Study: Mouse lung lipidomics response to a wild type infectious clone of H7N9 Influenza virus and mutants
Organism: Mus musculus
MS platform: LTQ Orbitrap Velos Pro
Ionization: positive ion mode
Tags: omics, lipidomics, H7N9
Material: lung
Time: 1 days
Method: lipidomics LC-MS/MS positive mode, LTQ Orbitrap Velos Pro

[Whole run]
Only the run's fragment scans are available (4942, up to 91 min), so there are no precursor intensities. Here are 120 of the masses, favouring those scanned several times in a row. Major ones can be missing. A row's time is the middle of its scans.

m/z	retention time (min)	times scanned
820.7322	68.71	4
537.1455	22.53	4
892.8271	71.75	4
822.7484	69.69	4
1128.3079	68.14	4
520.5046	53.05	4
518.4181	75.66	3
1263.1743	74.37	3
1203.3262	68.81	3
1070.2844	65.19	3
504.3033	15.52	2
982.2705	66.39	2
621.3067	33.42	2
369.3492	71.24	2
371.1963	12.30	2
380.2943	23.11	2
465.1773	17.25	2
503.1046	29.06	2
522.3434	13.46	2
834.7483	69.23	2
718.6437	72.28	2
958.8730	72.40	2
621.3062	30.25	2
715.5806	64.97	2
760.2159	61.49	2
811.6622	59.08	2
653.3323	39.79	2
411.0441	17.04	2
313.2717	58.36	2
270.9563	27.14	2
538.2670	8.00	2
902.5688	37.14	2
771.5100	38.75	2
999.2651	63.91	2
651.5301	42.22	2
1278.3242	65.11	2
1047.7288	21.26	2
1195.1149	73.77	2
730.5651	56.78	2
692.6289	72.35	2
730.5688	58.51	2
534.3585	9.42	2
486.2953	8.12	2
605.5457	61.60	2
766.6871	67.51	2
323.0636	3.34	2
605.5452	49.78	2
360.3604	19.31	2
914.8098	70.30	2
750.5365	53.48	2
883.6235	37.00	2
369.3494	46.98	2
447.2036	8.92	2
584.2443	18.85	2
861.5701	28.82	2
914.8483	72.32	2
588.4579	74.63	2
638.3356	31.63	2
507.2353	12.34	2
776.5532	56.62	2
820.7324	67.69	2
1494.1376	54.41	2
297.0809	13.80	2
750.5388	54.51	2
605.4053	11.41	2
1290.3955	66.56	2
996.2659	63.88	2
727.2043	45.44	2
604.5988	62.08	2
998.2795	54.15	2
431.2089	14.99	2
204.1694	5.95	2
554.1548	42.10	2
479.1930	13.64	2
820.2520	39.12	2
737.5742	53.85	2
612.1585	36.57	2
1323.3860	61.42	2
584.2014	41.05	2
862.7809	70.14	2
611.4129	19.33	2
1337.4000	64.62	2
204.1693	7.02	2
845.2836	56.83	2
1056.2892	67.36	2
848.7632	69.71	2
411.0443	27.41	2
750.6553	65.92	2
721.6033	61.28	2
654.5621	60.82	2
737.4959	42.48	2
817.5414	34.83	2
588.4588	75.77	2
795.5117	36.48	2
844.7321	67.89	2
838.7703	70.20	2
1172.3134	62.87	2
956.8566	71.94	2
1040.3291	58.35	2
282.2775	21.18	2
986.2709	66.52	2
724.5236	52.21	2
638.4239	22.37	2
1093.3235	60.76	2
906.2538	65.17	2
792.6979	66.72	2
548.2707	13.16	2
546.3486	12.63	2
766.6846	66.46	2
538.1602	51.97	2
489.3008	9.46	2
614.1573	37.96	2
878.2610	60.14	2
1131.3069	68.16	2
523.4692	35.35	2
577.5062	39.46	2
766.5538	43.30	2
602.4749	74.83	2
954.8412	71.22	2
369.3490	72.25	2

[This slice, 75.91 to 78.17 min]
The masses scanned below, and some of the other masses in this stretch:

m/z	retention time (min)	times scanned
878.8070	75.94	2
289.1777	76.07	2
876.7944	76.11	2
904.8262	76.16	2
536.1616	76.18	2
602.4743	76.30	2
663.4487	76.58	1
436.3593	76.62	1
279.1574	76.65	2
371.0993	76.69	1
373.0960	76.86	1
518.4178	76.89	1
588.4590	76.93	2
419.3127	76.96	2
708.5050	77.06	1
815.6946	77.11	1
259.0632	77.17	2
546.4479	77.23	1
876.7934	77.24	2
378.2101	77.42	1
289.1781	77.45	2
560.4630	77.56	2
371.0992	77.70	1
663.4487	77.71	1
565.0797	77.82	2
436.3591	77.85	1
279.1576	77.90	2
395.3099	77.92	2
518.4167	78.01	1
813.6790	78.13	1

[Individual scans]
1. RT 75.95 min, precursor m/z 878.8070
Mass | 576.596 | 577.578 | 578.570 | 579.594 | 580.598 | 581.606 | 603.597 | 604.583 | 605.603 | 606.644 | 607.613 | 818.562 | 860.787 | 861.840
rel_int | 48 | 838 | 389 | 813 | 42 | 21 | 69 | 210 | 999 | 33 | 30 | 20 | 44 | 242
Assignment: Tentative composition C55H108NO6+.

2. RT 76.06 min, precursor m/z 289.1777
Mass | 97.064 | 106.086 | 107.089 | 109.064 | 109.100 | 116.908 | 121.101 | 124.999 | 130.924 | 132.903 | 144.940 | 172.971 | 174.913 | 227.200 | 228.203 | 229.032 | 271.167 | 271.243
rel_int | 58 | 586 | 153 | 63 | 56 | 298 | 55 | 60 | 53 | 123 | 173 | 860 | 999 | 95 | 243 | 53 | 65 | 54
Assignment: Tentative composition C18H25O3+. The call may need more than this one scan. Some main peaks are unassigned, so the spectrum may be mixed.

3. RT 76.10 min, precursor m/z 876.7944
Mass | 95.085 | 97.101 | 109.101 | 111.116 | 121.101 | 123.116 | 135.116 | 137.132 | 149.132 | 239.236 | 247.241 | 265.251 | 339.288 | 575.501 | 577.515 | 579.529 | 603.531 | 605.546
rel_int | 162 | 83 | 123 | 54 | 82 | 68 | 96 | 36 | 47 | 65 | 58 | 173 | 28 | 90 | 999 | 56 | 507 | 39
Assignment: Lipid: TG 52:2 (C55H102O6, [M+NH4]+). Sum composition; the individual chains are not resolved.
Assigned peaks:
- m/z 603.531 C39H71O4+
- m/z 577.515 C37H69O4+
- m/z 575.501 C37H67O4+
- m/z 265.251 C18H33O+
- m/z 247.241 C18H31+
- m/z 239.236 C16H31O+
- m/z 149.132 C11H17+
- m/z 135.116 C10H15+
- m/z 123.116 C9H15+
- m/z 121.101 C9H13+
- m/z 111.116 C8H15+
- m/z 109.101 C8H13+
- m/z 97.101 C7H13+
- m/z 95.085 C7H11+

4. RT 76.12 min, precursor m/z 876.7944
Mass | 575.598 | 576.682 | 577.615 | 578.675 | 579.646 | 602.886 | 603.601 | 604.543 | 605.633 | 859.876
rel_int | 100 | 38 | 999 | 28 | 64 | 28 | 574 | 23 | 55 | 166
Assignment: Ion formula C55H106NO6+; adduct and structure open. Class: Glycerolipids. This scan alone may not settle the call.

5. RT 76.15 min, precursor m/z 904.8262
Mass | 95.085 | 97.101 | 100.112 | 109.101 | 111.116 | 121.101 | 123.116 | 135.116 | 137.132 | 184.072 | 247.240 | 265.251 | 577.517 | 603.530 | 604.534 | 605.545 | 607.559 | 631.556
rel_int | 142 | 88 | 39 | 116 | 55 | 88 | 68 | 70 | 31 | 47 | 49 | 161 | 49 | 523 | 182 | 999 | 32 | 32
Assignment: Level 3: TG 54:2 | C57H106O6 | [M+NH4]+. Only the total of carbons and double bonds is known.
Assigned peaks:
- m/z 605.545 C39H73O4+
- m/z 603.530 C39H71O4+
- m/z 577.517 C37H69O4+
- m/z 265.251 C18H33O+
- m/z 247.240 C18H31+
- m/z 135.116 C10H15+
- m/z 123.116 C9H15+
- m/z 121.101 C9H13+
- m/z 111.116 C8H15+
- m/z 109.101 C8H13+
- m/z 97.101 C7H13+
- m/z 95.085 C7H11+

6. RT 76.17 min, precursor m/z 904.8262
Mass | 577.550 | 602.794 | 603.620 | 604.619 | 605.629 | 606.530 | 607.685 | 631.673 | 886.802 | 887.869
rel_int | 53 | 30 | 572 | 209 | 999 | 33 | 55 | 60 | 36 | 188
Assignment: Ion formula C57H110NO6+; adduct and structure open. This scan alone may not settle the call.

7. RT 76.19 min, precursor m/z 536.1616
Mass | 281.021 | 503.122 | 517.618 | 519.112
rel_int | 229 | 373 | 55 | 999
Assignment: Likely siloxane background ion. This scan alone may not settle the call.

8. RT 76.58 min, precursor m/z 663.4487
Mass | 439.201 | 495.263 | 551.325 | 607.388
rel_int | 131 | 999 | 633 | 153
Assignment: Tris(2,4-di-tert-butylphenyl)phosphate, C42H63O4P, [M+H]+, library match (level 2). SMILES CC(C)(C)c1ccc(OP(=O)(Oc2ccc(C(C)(C)C)cc2C(C)(C)C)Oc2ccc(C(C)(C)C)cc2C(C)(C)C)c(C(C)(C)C)c1 A positional isomer or stereoisomer could give the same spectrum.
Assigned peaks:
- m/z 607.388 C38H56O4P+ loss of C4H8
- m/z 551.325 C34H48O4P+
- m/z 495.263 C30H40O4P+
- m/z 439.201 C26H32O4P+

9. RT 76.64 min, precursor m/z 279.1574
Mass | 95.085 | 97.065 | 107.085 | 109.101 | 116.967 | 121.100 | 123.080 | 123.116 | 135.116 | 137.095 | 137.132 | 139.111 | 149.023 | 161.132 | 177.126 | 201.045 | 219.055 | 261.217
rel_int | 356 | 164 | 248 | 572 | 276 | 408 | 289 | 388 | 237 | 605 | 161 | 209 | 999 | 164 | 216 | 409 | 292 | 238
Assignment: Likely formula C16H22O4 ([M+H]+, ion C16H23O4+). Class: Benzene and substituted derivatives.
Candidates for C16H22O4 [M+H]+, with the chance of each:
- 20% Dibutyl phthalate, CCCCOC(=O)c1ccccc1C(=O)OCCCC
- 7% Diisobutyl phthalate, CC(C)COC(=O)c1ccccc1C(=O)OCC(C)C
- 4% MEHP, CCCCC(CC)COC(=O)c1ccccc1C(=O)O
- 69% none of these
Assigned peaks:
- m/z 177.126 C12H17O+
- m/z 161.132 C12H17+
- m/z 149.023 C8H5O3+
- m/z 139.111 C9H15O+
- m/z 137.132 C10H17+
- m/z 137.095 C9H13O+
- m/z 135.116 C10H15+
- m/z 123.116 C9H15+
- m/z 123.080 C8H11O+
- m/z 121.100 C9H13+
- m/z 109.101 C8H13+
- m/z 107.085 C8H11+
- m/z 97.065 C6H9O+
- m/z 95.085 C7H11+

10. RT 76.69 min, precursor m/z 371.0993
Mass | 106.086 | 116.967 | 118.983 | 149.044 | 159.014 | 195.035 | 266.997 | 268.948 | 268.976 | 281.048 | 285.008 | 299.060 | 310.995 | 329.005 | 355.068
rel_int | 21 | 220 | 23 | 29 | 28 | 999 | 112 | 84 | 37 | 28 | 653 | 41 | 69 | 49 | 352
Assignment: Likely siloxane background ion.

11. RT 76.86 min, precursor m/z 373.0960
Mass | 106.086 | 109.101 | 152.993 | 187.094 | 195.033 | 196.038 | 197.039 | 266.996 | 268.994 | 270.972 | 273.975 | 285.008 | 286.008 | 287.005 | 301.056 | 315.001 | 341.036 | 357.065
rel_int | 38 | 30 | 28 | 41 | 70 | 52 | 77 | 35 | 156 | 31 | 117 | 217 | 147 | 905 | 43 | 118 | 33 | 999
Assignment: Ranked ion formulas (unconfirmed): C13H17N4O9+ 0.30. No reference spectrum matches.

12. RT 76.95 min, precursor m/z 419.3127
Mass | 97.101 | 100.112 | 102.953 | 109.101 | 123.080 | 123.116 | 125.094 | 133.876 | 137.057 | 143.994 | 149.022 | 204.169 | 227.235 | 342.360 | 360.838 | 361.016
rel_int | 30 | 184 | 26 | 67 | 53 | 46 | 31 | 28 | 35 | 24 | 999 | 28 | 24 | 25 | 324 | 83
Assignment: Likely formula C26H42O4 ([M+H]+, ion C26H43O4+).
Assigned peaks:
- m/z 149.022 C8H5O3+
- m/z 123.116 C9H15+
- m/z 123.080 C8H11O+
- m/z 109.101 C8H13+

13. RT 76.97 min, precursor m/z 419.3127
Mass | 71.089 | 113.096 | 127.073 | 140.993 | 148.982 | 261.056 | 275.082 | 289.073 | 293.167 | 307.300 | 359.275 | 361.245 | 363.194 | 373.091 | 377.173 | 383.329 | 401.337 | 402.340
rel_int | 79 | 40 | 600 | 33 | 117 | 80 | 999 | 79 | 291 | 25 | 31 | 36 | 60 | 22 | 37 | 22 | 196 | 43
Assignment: Ion formula C26H43O4+; adduct and structure open. This scan alone may not settle the call. Some main peaks are unassigned, so the spectrum may be mixed.

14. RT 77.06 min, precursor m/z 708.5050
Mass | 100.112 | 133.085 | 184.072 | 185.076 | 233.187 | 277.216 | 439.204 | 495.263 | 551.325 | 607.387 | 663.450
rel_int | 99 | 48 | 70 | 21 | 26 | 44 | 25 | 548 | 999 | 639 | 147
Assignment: Precursor loses C2H7N to 663.450. Small ions: 100.112 C6H14N+. Formula: undetermined. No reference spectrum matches.

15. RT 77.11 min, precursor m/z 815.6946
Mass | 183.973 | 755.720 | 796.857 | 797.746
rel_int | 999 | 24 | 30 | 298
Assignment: Tentative composition C47H96N2O6P+. Some main peaks are unassigned, so the spectrum may be mixed.

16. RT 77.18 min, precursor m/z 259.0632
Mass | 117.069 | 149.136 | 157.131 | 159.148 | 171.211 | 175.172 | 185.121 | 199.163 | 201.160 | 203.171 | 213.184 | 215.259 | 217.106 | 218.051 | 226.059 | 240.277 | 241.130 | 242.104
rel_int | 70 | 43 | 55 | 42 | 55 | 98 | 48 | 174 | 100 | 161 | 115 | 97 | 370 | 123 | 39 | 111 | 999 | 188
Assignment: Small ions: 117.069 C9H9+. Formula: undetermined. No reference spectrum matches.

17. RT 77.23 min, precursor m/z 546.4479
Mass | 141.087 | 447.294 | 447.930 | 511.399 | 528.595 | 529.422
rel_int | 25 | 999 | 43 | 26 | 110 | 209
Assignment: Tentative composition C34H60NO4+. Some main peaks are unassigned, so the spectrum may be mixed.

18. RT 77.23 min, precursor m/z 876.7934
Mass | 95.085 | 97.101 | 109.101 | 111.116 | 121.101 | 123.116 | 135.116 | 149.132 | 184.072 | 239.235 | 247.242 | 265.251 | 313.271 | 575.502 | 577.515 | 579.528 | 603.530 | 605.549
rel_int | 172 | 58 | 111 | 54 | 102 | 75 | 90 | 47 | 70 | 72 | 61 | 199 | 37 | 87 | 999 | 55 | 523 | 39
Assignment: triacylglycerol; TG 52:2; C55H102O6; [M+NH4]+.
Assigned peaks:
- m/z 603.530 C39H71O4+
- m/z 577.515 C37H69O4+
- m/z 575.502 C37H67O4+
- m/z 265.251 C18H33O+
- m/z 239.235 C16H31O+
- m/z 149.132 C11H17+
- m/z 135.116 C10H15+
- m/z 123.116 C9H15+
- m/z 121.101 C9H13+
- m/z 111.116 C8H15+
- m/z 109.101 C8H13+
- m/z 97.101 C7H13+
- m/z 95.085 C7H11+

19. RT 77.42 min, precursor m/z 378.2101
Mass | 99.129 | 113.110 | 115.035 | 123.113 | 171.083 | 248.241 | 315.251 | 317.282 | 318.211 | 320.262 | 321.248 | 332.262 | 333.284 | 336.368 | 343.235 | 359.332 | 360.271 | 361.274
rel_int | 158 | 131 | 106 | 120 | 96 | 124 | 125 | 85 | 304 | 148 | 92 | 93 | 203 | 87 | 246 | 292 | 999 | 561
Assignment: Formula: undetermined. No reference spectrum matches.

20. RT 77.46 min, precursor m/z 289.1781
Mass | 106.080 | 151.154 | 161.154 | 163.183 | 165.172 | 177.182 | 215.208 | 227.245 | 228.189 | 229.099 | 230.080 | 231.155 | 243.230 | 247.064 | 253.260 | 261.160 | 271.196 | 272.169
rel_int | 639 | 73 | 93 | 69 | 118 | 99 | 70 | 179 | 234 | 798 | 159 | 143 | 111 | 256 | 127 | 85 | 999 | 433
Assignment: Tentative composition C18H25O3+. This scan alone may not settle the call. Some main peaks are unassigned, so the spectrum may be mixed.

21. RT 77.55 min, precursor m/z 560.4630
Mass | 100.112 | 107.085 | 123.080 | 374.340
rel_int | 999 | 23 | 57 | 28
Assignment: Ion formula C35H62NO4+; adduct and structure open.
Assigned peaks:
- m/z 123.080 C8H11O+
- m/z 100.112 C6H14N+

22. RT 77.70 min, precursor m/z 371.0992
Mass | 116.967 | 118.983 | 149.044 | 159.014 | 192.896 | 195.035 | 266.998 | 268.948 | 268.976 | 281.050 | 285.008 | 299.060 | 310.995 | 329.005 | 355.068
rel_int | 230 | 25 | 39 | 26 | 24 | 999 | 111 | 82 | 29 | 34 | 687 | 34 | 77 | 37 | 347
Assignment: Likely siloxane background ion.

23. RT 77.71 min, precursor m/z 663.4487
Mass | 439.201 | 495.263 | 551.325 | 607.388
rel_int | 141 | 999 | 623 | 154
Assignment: C42H63O4P, seen as [M+H]+. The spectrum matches Tris(2,4-di-tert-butylphenyl)phosphate, CC(C)(C)c1ccc(OP(=O)(Oc2ccc(C(C)(C)C)cc2C(C)(C)C)Oc2ccc(C(C)(C)C)cc2C(C)(C)C)c(C(C)(C)C)c1 (MSI level 2).
Assigned peaks:
- m/z 607.388 C38H56O4P+ loss of C4H8
- m/z 551.325 C34H48O4P+
- m/z 495.263 C30H40O4P+
- m/z 439.201 C26H32O4P+

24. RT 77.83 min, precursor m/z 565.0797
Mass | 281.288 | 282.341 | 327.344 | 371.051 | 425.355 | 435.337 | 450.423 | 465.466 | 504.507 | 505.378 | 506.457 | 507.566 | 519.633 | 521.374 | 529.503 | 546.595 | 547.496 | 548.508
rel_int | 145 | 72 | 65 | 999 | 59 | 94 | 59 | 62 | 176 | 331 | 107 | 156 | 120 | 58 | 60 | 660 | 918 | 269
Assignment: [M+H]+ of C16H26N2O16P2; a weak lead is dTDP-D-glucose, Cc1cn(C2CC(O)C(COP(=O)(O)OP(=O)(O)OC3OC(CO)C(O)C(O)C3O)O2)c(=O)[nH]c1=O or something close to it.

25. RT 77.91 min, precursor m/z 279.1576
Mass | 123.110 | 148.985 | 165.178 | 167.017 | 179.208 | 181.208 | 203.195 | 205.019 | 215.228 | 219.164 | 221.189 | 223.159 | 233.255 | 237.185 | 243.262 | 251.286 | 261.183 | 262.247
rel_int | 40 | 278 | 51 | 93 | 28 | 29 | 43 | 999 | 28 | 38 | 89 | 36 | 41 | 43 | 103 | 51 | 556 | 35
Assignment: Ion formula C16H23O4+; adduct and structure open. This scan alone may not settle the call. Some main peaks are unassigned, so the spectrum may be mixed.

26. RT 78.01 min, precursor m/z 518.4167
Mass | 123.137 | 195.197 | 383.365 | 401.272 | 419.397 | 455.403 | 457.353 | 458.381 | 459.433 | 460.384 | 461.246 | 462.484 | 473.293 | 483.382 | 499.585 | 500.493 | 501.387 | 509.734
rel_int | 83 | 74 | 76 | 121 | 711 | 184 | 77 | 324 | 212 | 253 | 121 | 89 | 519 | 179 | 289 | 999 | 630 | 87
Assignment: Tentative composition C32H56NO4+.

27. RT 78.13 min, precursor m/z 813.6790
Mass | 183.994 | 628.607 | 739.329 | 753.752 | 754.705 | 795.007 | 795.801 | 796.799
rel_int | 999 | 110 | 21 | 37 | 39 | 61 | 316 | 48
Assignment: Tentative composition C47H94N2O6P+.

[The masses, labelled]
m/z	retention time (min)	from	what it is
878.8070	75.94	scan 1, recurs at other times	tentatively C55H108NO6+ (perhaps background, or a peak's tail)
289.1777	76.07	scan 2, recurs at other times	tentatively C18H25O3+ (the spectrum may be mixed) (perhaps background, or a peak's tail)
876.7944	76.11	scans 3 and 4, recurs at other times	TG 52:2, C55H102O6 [M+NH4]+ (perhaps background, or a peak's tail)
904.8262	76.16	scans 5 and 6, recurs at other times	TG 54:2, C57H106O6 [M+NH4]+ (perhaps background, or a peak's tail)
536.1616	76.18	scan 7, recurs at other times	probably a siloxane background ion (perhaps background, or a peak's tail)
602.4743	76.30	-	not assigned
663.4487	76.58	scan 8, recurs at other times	putatively Tris(2,4-di-tert-butylphenyl)phosphate, C42H63O4P [M+H]+, usually a lab contaminant (perhaps background, or a peak's tail)
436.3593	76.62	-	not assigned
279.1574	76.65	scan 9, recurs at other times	probably C16H22O4 [M+H]+ (perhaps background, or a peak's tail)
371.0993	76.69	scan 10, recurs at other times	probably a siloxane background ion (perhaps background, or a peak's tail)
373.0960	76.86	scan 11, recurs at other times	not assigned (perhaps background, or a peak's tail)
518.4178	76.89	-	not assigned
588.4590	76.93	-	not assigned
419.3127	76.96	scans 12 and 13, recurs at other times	probably C26H42O4 [M+H]+ (perhaps background, or a peak's tail)
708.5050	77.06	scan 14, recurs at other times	not assigned (perhaps background, or a peak's tail)
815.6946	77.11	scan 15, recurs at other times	tentatively C47H96N2O6P+ (the spectrum may be mixed) (perhaps background, or a peak's tail)
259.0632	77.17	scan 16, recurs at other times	not assigned (perhaps background, or a peak's tail)
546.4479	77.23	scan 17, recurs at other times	tentatively C34H60NO4+ (the spectrum may be mixed) (perhaps background, or a peak's tail)
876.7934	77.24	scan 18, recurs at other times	TG 52:2, C55H102O6 [M+NH4]+ (perhaps background, or a peak's tail)
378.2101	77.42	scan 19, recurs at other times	not assigned (perhaps background, or a peak's tail)
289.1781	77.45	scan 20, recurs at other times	tentatively C18H25O3+ (the spectrum may be mixed) (perhaps background, or a peak's tail)
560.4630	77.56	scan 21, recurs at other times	C35H62NO4+ (perhaps background, or a peak's tail)
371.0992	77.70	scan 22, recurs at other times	probably a siloxane background ion (perhaps background, or a peak's tail)
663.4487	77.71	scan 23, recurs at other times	putatively Tris(2,4-di-tert-butylphenyl)phosphate, C42H63O4P [M+H]+, usually a lab contaminant (perhaps background, or a peak's tail)
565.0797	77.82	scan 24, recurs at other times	tentatively dTDP-D-glucose or an isomer, C16H26N2O16P2 [M+H]+ (perhaps background, or a peak's tail)
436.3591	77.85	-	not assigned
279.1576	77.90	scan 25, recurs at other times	probably C16H23O4+ (the spectrum may be mixed) (perhaps background, or a peak's tail)
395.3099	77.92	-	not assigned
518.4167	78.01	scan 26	tentatively C32H56NO4+
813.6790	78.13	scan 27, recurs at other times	tentatively C47H94N2O6P+ (perhaps background, or a peak's tail)